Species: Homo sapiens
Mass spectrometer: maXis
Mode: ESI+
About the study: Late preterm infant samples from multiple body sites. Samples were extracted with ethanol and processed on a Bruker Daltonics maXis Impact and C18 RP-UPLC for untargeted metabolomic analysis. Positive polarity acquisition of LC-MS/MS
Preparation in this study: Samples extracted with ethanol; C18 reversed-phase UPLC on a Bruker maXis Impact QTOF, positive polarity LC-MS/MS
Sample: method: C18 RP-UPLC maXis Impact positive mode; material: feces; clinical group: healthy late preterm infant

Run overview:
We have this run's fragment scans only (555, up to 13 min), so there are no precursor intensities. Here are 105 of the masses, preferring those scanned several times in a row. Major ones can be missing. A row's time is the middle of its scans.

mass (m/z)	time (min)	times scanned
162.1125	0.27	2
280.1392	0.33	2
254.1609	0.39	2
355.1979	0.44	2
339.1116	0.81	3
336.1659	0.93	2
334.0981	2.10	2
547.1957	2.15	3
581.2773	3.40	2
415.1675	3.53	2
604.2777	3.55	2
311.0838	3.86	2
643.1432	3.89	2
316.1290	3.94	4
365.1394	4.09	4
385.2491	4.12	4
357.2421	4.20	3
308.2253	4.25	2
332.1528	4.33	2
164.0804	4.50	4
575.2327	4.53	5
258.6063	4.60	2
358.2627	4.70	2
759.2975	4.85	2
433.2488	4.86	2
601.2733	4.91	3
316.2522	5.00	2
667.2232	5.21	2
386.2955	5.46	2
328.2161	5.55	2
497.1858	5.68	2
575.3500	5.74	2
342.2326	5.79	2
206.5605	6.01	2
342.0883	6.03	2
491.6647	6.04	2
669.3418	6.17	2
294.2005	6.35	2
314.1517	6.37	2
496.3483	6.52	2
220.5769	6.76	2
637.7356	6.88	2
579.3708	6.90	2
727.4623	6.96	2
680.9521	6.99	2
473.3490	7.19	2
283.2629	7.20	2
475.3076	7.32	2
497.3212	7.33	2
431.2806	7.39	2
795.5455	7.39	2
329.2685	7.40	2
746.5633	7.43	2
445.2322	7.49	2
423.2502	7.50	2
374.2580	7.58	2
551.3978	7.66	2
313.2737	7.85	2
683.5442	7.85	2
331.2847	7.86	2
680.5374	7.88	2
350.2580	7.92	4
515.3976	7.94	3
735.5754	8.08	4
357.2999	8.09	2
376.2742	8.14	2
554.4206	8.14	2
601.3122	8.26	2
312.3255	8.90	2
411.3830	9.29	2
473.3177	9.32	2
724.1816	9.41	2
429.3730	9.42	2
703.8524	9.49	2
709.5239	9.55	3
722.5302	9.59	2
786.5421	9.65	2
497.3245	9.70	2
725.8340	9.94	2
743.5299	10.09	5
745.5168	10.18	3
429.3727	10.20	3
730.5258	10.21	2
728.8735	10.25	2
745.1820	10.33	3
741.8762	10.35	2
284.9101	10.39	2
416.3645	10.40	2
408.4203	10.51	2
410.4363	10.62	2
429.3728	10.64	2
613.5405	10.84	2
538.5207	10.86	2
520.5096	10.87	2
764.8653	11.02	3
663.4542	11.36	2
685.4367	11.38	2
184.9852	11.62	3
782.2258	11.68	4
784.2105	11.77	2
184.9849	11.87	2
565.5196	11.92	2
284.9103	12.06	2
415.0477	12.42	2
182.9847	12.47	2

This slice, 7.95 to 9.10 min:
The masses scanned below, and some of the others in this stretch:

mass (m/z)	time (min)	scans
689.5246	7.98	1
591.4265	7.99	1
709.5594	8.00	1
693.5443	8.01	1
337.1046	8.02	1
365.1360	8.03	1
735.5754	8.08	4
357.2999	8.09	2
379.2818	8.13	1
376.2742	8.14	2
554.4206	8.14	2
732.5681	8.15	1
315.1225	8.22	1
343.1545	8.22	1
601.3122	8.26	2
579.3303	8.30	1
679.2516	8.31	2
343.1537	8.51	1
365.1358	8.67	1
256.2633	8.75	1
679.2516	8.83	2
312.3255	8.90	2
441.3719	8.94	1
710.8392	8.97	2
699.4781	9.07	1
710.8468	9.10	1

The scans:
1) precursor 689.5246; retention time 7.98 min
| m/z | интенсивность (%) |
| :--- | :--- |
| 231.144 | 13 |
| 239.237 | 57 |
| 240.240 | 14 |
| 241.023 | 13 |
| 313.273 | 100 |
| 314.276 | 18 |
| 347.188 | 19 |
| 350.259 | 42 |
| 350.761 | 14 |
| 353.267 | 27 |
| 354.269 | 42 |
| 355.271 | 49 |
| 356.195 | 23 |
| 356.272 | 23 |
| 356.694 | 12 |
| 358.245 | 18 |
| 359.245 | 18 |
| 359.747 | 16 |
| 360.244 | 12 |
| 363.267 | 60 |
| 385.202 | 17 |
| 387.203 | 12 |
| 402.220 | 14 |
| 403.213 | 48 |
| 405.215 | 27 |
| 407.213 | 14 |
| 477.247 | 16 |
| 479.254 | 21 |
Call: Candidate ion formulas, none certain: C37H74N2O7P+, score 0.09.

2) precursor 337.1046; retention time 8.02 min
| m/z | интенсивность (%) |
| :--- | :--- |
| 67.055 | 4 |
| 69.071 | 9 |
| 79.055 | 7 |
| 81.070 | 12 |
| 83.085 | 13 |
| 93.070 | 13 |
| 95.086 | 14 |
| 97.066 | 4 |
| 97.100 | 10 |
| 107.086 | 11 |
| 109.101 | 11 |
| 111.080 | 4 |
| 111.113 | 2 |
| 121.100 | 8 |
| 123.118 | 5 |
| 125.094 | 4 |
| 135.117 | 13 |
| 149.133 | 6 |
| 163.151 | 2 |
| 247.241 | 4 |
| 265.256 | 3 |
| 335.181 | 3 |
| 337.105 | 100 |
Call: [M+Na]+ of C18H18O5, probably Diethylene glycol dibenzoate, O=C(OCCOCCOC(=O)c1ccccc1)c1ccccc1. Another ion of the same compound would help confirm this.
Fragment ions: 67.055: C5H7+; 69.071: C5H9+; 79.055: C6H7+; 81.070: C6H9+; 83.085: C6H11+; 93.070: C7H9+; 95.086: C7H11+; 97.066: C6H9O+; 107.086: C8H11+; 109.101: C8H13+; 111.080: C7H11O+; 121.100: C9H13+; 135.117: C10H15+; 337.105: C18H18NaO5+ (precursor)

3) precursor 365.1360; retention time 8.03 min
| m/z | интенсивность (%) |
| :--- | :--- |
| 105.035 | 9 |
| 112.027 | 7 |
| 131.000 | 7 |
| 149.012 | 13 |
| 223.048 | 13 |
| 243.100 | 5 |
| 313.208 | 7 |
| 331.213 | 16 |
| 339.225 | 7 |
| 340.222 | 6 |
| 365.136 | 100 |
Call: Composition C20H22NaO5+; not identified further. A better scan would help confirm this.

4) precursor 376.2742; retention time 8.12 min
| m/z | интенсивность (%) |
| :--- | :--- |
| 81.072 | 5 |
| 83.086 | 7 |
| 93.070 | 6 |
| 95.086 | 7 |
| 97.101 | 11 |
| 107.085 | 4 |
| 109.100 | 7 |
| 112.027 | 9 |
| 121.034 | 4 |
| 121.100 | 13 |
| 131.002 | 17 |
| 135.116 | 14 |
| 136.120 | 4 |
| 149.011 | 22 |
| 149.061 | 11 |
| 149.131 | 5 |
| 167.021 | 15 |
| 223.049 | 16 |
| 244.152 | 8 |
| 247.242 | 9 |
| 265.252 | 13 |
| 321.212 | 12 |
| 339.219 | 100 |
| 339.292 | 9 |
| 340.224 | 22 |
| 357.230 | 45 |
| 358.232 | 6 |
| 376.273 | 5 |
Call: Small ions: 97.101 C7H13+, 95.086 C7H11+, 83.086 C6H11+.

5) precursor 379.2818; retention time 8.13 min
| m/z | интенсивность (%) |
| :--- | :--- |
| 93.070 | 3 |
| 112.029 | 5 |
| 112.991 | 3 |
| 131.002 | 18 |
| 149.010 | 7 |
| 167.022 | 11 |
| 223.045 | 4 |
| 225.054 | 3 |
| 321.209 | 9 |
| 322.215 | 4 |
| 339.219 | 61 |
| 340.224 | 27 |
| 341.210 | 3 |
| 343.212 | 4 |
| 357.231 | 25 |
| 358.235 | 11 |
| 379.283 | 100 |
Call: Best ion formula, uncertain: C23H39O4+. A better scan would help confirm this. Some main peaks are unassigned, so the spectrum may be mixed.

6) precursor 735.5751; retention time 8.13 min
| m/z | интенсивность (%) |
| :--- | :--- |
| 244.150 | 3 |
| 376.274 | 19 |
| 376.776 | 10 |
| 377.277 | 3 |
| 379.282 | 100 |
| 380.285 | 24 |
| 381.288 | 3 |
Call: Composition C42H80NaO8+; not identified further.

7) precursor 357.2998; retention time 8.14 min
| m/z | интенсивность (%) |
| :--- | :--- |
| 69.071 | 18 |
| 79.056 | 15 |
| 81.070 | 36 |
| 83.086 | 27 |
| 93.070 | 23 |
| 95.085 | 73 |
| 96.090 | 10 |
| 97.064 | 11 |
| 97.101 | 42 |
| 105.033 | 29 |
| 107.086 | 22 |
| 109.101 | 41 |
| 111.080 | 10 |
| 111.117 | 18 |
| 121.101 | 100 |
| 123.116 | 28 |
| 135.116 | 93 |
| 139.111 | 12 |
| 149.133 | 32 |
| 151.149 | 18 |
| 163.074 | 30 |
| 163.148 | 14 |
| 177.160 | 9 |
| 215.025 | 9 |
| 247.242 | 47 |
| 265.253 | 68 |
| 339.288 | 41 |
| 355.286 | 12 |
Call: MG 18:1, C21H40O4, [M+H]+ (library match). Double-bond position and branching are not determined.
Fragment ions: 81.070: C6H9+; 83.086: C6H11+; 93.070: C7H9+; 95.085: C7H11+; 97.064: C6H9O+; 97.101: C7H13+; 107.086: C8H11+; 109.101: C8H13+; 111.080: C7H11O+; 111.117: C8H15+; 121.101: C9H13+; 123.116: C9H15+; 135.116: C10H15+; 139.111: C9H15O+; 149.133: C11H17+; 151.149: C11H19+; 163.148: C12H19+; 247.242: C18H31+; 265.253: C18H33O+ (loss of C3H8O3); 339.288: C21H39O3+ (loss of H2O)

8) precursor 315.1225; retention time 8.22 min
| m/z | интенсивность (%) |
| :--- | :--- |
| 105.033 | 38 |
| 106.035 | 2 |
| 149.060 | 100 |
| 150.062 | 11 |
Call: [M+H]+ of C18H18O5; probably Diethylene glycol dibenzoate, O=C(OCCOCCOC(=O)c1ccccc1)c1ccccc1 or a near isomer.
Ranked candidates for C18H18O5 [M+H]+: 42% Diethylene glycol dibenzoate, O=C(OCCOCCOC(=O)c1ccccc1)c1ccccc1; 58% not listed
Fragment ions: 105.033: C7H5O+; 149.060: C9H9O2+ (loss of C9H10O3)

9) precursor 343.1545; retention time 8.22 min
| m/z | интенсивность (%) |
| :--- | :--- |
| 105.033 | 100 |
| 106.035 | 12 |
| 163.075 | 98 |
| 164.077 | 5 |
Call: [M+H]+ of C20H22O5; best candidate, uncertain: Di(propylene glycol) dibenzoate, CC(COCC(C)OC(=O)c1ccccc1)OC(=O)c1ccccc1.
Ranked candidates for C20H22O5 [M+H]+: 61% Di(propylene glycol) dibenzoate, CC(COCC(C)OC(=O)c1ccccc1)OC(=O)c1ccccc1; 11% 2-(2-benzoyloxypropoxy)propyl benzoate, CC(COC(=O)c1ccccc1)OCC(C)OC(=O)c1ccccc1; 10% 3-(3-benzoyloxypropoxy)propyl benzoate, O=C(OCCCOCCCOC(=O)c1ccccc1)c1ccccc1; 9% 2-(1-benzoyloxypropan-2-yloxy)propyl benzoate, CC(COC(=O)c1ccccc1)OC(C)COC(=O)c1ccccc1; 9% not listed
Fragment ions: 105.033: C7H5O+; 163.075: C10H11O2+ (loss of C10H12O3)

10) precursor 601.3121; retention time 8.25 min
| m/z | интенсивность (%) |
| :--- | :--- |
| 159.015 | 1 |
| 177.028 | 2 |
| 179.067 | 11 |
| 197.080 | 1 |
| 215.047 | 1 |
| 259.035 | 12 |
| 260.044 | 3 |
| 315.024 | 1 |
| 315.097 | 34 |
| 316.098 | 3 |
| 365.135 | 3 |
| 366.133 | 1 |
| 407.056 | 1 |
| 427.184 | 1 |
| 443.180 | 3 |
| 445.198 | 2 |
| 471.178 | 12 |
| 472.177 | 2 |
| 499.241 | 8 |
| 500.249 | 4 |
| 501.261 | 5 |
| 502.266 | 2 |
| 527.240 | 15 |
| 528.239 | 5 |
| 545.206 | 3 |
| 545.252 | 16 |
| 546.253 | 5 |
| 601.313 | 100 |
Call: C28H51NaO10P+; most likely C28H51O10P as [M+Na]+. No structure assigned.
Fragment ions: 177.028: C4H11NaO4P+; 179.067: C8H12NaO3+; 443.180: C19H33NaO8P+ (loss of C9H18O2); 471.178: C20H33NaO9P+ (loss of C8H18O); 499.241: C23H41NaO8P+ (loss of C5H10O2); 527.240: C24H41NaO9P+ (loss of C4H10O); 545.252: C24H43NaO10P+ (loss of C4H8); 601.313: C28H51NaO10P+ (precursor)

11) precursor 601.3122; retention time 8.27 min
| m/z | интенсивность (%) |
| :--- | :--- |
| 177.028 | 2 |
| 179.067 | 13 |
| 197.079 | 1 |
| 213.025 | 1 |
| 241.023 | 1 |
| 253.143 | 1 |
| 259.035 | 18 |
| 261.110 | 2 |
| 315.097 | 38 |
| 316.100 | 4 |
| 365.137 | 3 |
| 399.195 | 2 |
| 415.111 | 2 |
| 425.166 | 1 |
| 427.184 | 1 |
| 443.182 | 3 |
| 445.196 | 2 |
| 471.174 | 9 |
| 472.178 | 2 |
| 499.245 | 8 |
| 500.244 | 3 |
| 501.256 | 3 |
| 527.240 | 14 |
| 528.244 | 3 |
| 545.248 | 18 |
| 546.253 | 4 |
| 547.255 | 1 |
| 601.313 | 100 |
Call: C28H51NaO10P+; most likely C28H51O10P as [M+Na]+. No structure assigned.
Fragment ions: 177.028: C4H11NaO4P+; 179.067: C8H12NaO3+; 365.137: C15H26O8P+; 399.195: C20H32O6P+; 415.111: C16H25NaO9P+ (loss of C12H26O); 443.182: C19H33NaO8P+ (loss of C9H18O2); 471.174: C20H33NaO9P+ (loss of C8H18O); 501.256: C23H43NaO8P+ (loss of C5H8O2); 527.240: C24H41NaO9P+ (loss of C4H10O); 545.248: C24H43NaO10P+ (loss of C4H8); 601.313: C28H51NaO10P+ (precursor)

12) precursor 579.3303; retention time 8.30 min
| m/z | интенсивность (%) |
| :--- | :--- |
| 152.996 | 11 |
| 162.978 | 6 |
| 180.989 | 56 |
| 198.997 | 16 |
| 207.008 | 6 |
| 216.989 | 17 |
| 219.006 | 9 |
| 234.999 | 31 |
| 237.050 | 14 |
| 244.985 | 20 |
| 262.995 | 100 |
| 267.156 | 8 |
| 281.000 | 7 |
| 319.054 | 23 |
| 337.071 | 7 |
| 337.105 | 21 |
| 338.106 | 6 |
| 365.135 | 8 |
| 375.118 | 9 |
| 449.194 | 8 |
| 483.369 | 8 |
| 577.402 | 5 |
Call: Elutes with scan 10, and the two masses fit one molecule, C28H51O10P, as [M+Na]+ there and [M+H]+ here. That would make the ion C28H52O10P+.
Fragment ions: 152.996: C3H6O5P+; 162.978: C4H4O5P+; 180.989: C4H6O6P+; 216.989: C7H6O6P+; 234.999: C7H8O7P+; 244.985: C8H6O7P+; 262.995: C8H8O8P+; 337.071: C12H18O9P+; 337.105: C13H22O8P+; 365.135: C15H26O8P+; 449.194: C20H34O9P+ (loss of C8H18O); 483.369: C28H51O6+ (loss of HO4P)

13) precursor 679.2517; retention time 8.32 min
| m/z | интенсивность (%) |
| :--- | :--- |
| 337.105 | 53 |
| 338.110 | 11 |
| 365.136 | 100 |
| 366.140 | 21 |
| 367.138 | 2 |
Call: Candidate ion formulas, none certain: C40H39O10+, score 0.13.

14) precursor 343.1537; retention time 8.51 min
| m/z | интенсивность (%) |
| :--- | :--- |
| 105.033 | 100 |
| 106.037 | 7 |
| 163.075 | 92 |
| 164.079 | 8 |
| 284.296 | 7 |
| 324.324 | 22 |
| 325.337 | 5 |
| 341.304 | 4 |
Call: [M+H]+ of C20H22O5; best candidate, uncertain: Di(propylene glycol) dibenzoate, CC(COCC(C)OC(=O)c1ccccc1)OC(=O)c1ccccc1.
Ranked candidates for C20H22O5 [M+H]+: 60% Di(propylene glycol) dibenzoate, CC(COCC(C)OC(=O)c1ccccc1)OC(=O)c1ccccc1; 11% 2-(2-benzoyloxypropoxy)propyl benzoate, CC(COC(=O)c1ccccc1)OCC(C)OC(=O)c1ccccc1; 10% 3-(3-benzoyloxypropoxy)propyl benzoate, O=C(OCCCOCCCOC(=O)c1ccccc1)c1ccccc1; 9% 2-(1-benzoyloxypropan-2-yloxy)propyl benzoate, CC(COC(=O)c1ccccc1)OC(C)COC(=O)c1ccccc1; 10% not listed
Fragment ions: 105.033: C7H5O+; 163.075: C10H11O2+ (loss of C10H12O3)

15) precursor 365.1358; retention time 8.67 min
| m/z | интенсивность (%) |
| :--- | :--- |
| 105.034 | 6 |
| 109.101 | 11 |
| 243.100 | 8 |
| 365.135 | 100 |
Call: Best ion formula, uncertain: C20H22NaO5+. A better scan would help confirm this.
Fragment ions: 105.034: C7H5O+; 109.101: C8H13+; 365.135: C20H22NaO5+ (precursor)

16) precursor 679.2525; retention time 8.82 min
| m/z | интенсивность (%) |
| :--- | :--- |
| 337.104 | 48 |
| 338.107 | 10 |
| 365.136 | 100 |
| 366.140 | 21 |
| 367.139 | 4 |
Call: Candidate ion formulas, none certain: C40H39O10+, score 0.13.

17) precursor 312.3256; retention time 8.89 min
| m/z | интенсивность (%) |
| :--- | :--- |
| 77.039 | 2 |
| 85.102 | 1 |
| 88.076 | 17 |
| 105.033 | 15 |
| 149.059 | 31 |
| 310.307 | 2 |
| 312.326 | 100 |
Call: Composition C20H42NO+; not identified further. A better scan would help confirm this.

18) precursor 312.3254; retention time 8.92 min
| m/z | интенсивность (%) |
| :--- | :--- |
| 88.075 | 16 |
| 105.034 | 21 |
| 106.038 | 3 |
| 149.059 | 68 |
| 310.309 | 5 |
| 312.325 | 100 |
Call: Composition C20H42NO+; not identified further. A better scan would help confirm this.

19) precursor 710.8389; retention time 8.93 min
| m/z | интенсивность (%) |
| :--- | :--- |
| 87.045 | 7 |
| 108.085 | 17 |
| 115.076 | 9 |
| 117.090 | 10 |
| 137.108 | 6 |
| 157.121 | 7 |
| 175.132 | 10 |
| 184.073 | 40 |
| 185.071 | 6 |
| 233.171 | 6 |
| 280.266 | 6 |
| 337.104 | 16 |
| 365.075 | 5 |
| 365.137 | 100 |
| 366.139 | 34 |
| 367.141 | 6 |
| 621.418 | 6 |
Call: Small ions: 137.108 C8H13N2+, 87.045 C4H7O2+.

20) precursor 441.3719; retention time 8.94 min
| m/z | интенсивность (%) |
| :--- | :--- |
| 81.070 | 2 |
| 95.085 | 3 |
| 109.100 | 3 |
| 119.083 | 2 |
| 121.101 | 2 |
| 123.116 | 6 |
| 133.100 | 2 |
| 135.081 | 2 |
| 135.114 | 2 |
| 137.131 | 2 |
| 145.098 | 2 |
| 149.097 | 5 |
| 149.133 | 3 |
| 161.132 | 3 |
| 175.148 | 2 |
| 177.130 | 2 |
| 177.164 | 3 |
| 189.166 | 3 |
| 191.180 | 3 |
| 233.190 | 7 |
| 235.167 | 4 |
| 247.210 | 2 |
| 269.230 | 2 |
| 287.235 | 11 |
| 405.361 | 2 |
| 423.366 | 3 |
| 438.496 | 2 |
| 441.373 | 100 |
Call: [M+H]+ of C30H48O2; best candidate, uncertain: 11-oxo-alpha-amyrin, CC1CCC2(C)CCC3(C)C(=CC(=O)C4C5(C)CCC(O)C(C)(C)C5CCC43C)C2C1C.
Ranked candidates for C30H48O2 [M+H]+: 69% 11-oxo-alpha-amyrin, CC1CCC2(C)CCC3(C)C(=CC(=O)C4C5(C)CCC(O)C(C)(C)C5CCC43C)C2C1C; 16% 11-oxo-beta-amyrin, CC1(C)CCC2(C)CCC3(C)C(=CC(=O)C4C5(C)CCC(O)C(C)(C)C5CCC43C)C2C1; 15% not listed
Fragment ions: 81.070: C6H9+; 95.085: C7H11+; 121.101: C9H13+; 123.116: C9H15+; 133.100: C10H13+; 135.081: C9H11O+; 137.131: C10H17+; 149.097: C10H13O+; 149.133: C11H17+; 161.132: C12H17+; 175.148: C13H19+; 177.164: C13H21+; 191.180: C14H23+; 233.190: C16H25O+; 235.167: C15H23O2+; 287.235: C20H31O+ (loss of C10H18O); 441.373: C30H49O2+ (precursor)

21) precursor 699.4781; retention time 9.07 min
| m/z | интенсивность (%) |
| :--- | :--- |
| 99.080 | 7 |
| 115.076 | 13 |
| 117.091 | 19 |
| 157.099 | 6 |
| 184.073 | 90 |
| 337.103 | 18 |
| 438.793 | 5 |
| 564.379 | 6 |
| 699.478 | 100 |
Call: Tentatively the lipid PC 30:4 (C38H68NO8P, [M+H]+). What was isolated is the M+1 isotope of that ion.

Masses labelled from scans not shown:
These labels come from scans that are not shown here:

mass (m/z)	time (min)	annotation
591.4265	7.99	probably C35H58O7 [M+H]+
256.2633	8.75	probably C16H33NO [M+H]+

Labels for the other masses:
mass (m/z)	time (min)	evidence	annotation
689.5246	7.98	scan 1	unassigned
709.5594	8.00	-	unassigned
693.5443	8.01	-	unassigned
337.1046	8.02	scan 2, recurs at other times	likely Diethylene glycol dibenzoate, C18H18O5 [M+Na]+, usually a lab contaminant (perhaps background, or a peak's tail)
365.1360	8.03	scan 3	probably C20H22NaO5+
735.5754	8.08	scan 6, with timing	probably [2M+Na]+ of the molecule that gives 357.2999 (putatively MG 18:1)
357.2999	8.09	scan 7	putatively MG 18:1, C21H40O4 [M+H]+
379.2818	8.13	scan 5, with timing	tentatively C23H39O4+ (the spectrum may be mixed), though it may just be [M+Na]+ of the molecule that gives 357.2999 (putatively MG 18:1)
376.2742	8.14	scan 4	unassigned
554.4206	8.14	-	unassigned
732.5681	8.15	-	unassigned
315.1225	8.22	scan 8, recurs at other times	likely Diethylene glycol dibenzoate or an isomer, C18H18O5 [M+H]+, usually a lab contaminant (perhaps background, or a peak's tail)
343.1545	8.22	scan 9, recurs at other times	tentatively Di(propylene glycol) dibenzoate, C20H22O5 [M+H]+, usually a lab contaminant (perhaps background, or a peak's tail)
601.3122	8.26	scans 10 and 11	probably C28H51O10P [M+Na]+
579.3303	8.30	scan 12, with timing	probably [M+H]+ of the molecule that gives 601.3122 (C28H51O10P)
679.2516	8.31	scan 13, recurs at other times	unassigned (perhaps background, or a peak's tail)
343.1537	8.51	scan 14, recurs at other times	tentatively Di(propylene glycol) dibenzoate, C20H22O5 [M+H]+, usually a lab contaminant (perhaps background, or a peak's tail)
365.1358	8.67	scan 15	tentatively C20H22NaO5+
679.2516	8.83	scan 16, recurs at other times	unassigned (perhaps background, or a peak's tail)
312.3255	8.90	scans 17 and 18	probably C20H42NO+
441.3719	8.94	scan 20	tentatively 11-oxo-alpha-amyrin, C30H48O2 [M+H]+
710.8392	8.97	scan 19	unassigned
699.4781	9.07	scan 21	perhaps an isotope peak of C38H69NO8P+
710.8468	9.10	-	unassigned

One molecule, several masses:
- At 8.09 min, 2 masses probably come from one molecule, putatively MG 18:1 (C21H40O4): 357.2999 [M+H]+ and 735.5754 [2M+Na]+.
- At 8.26 min, 2 masses probably come from one molecule, C28H51O10P: 601.3122 [M+Na]+ and 579.3303 [M+H]+.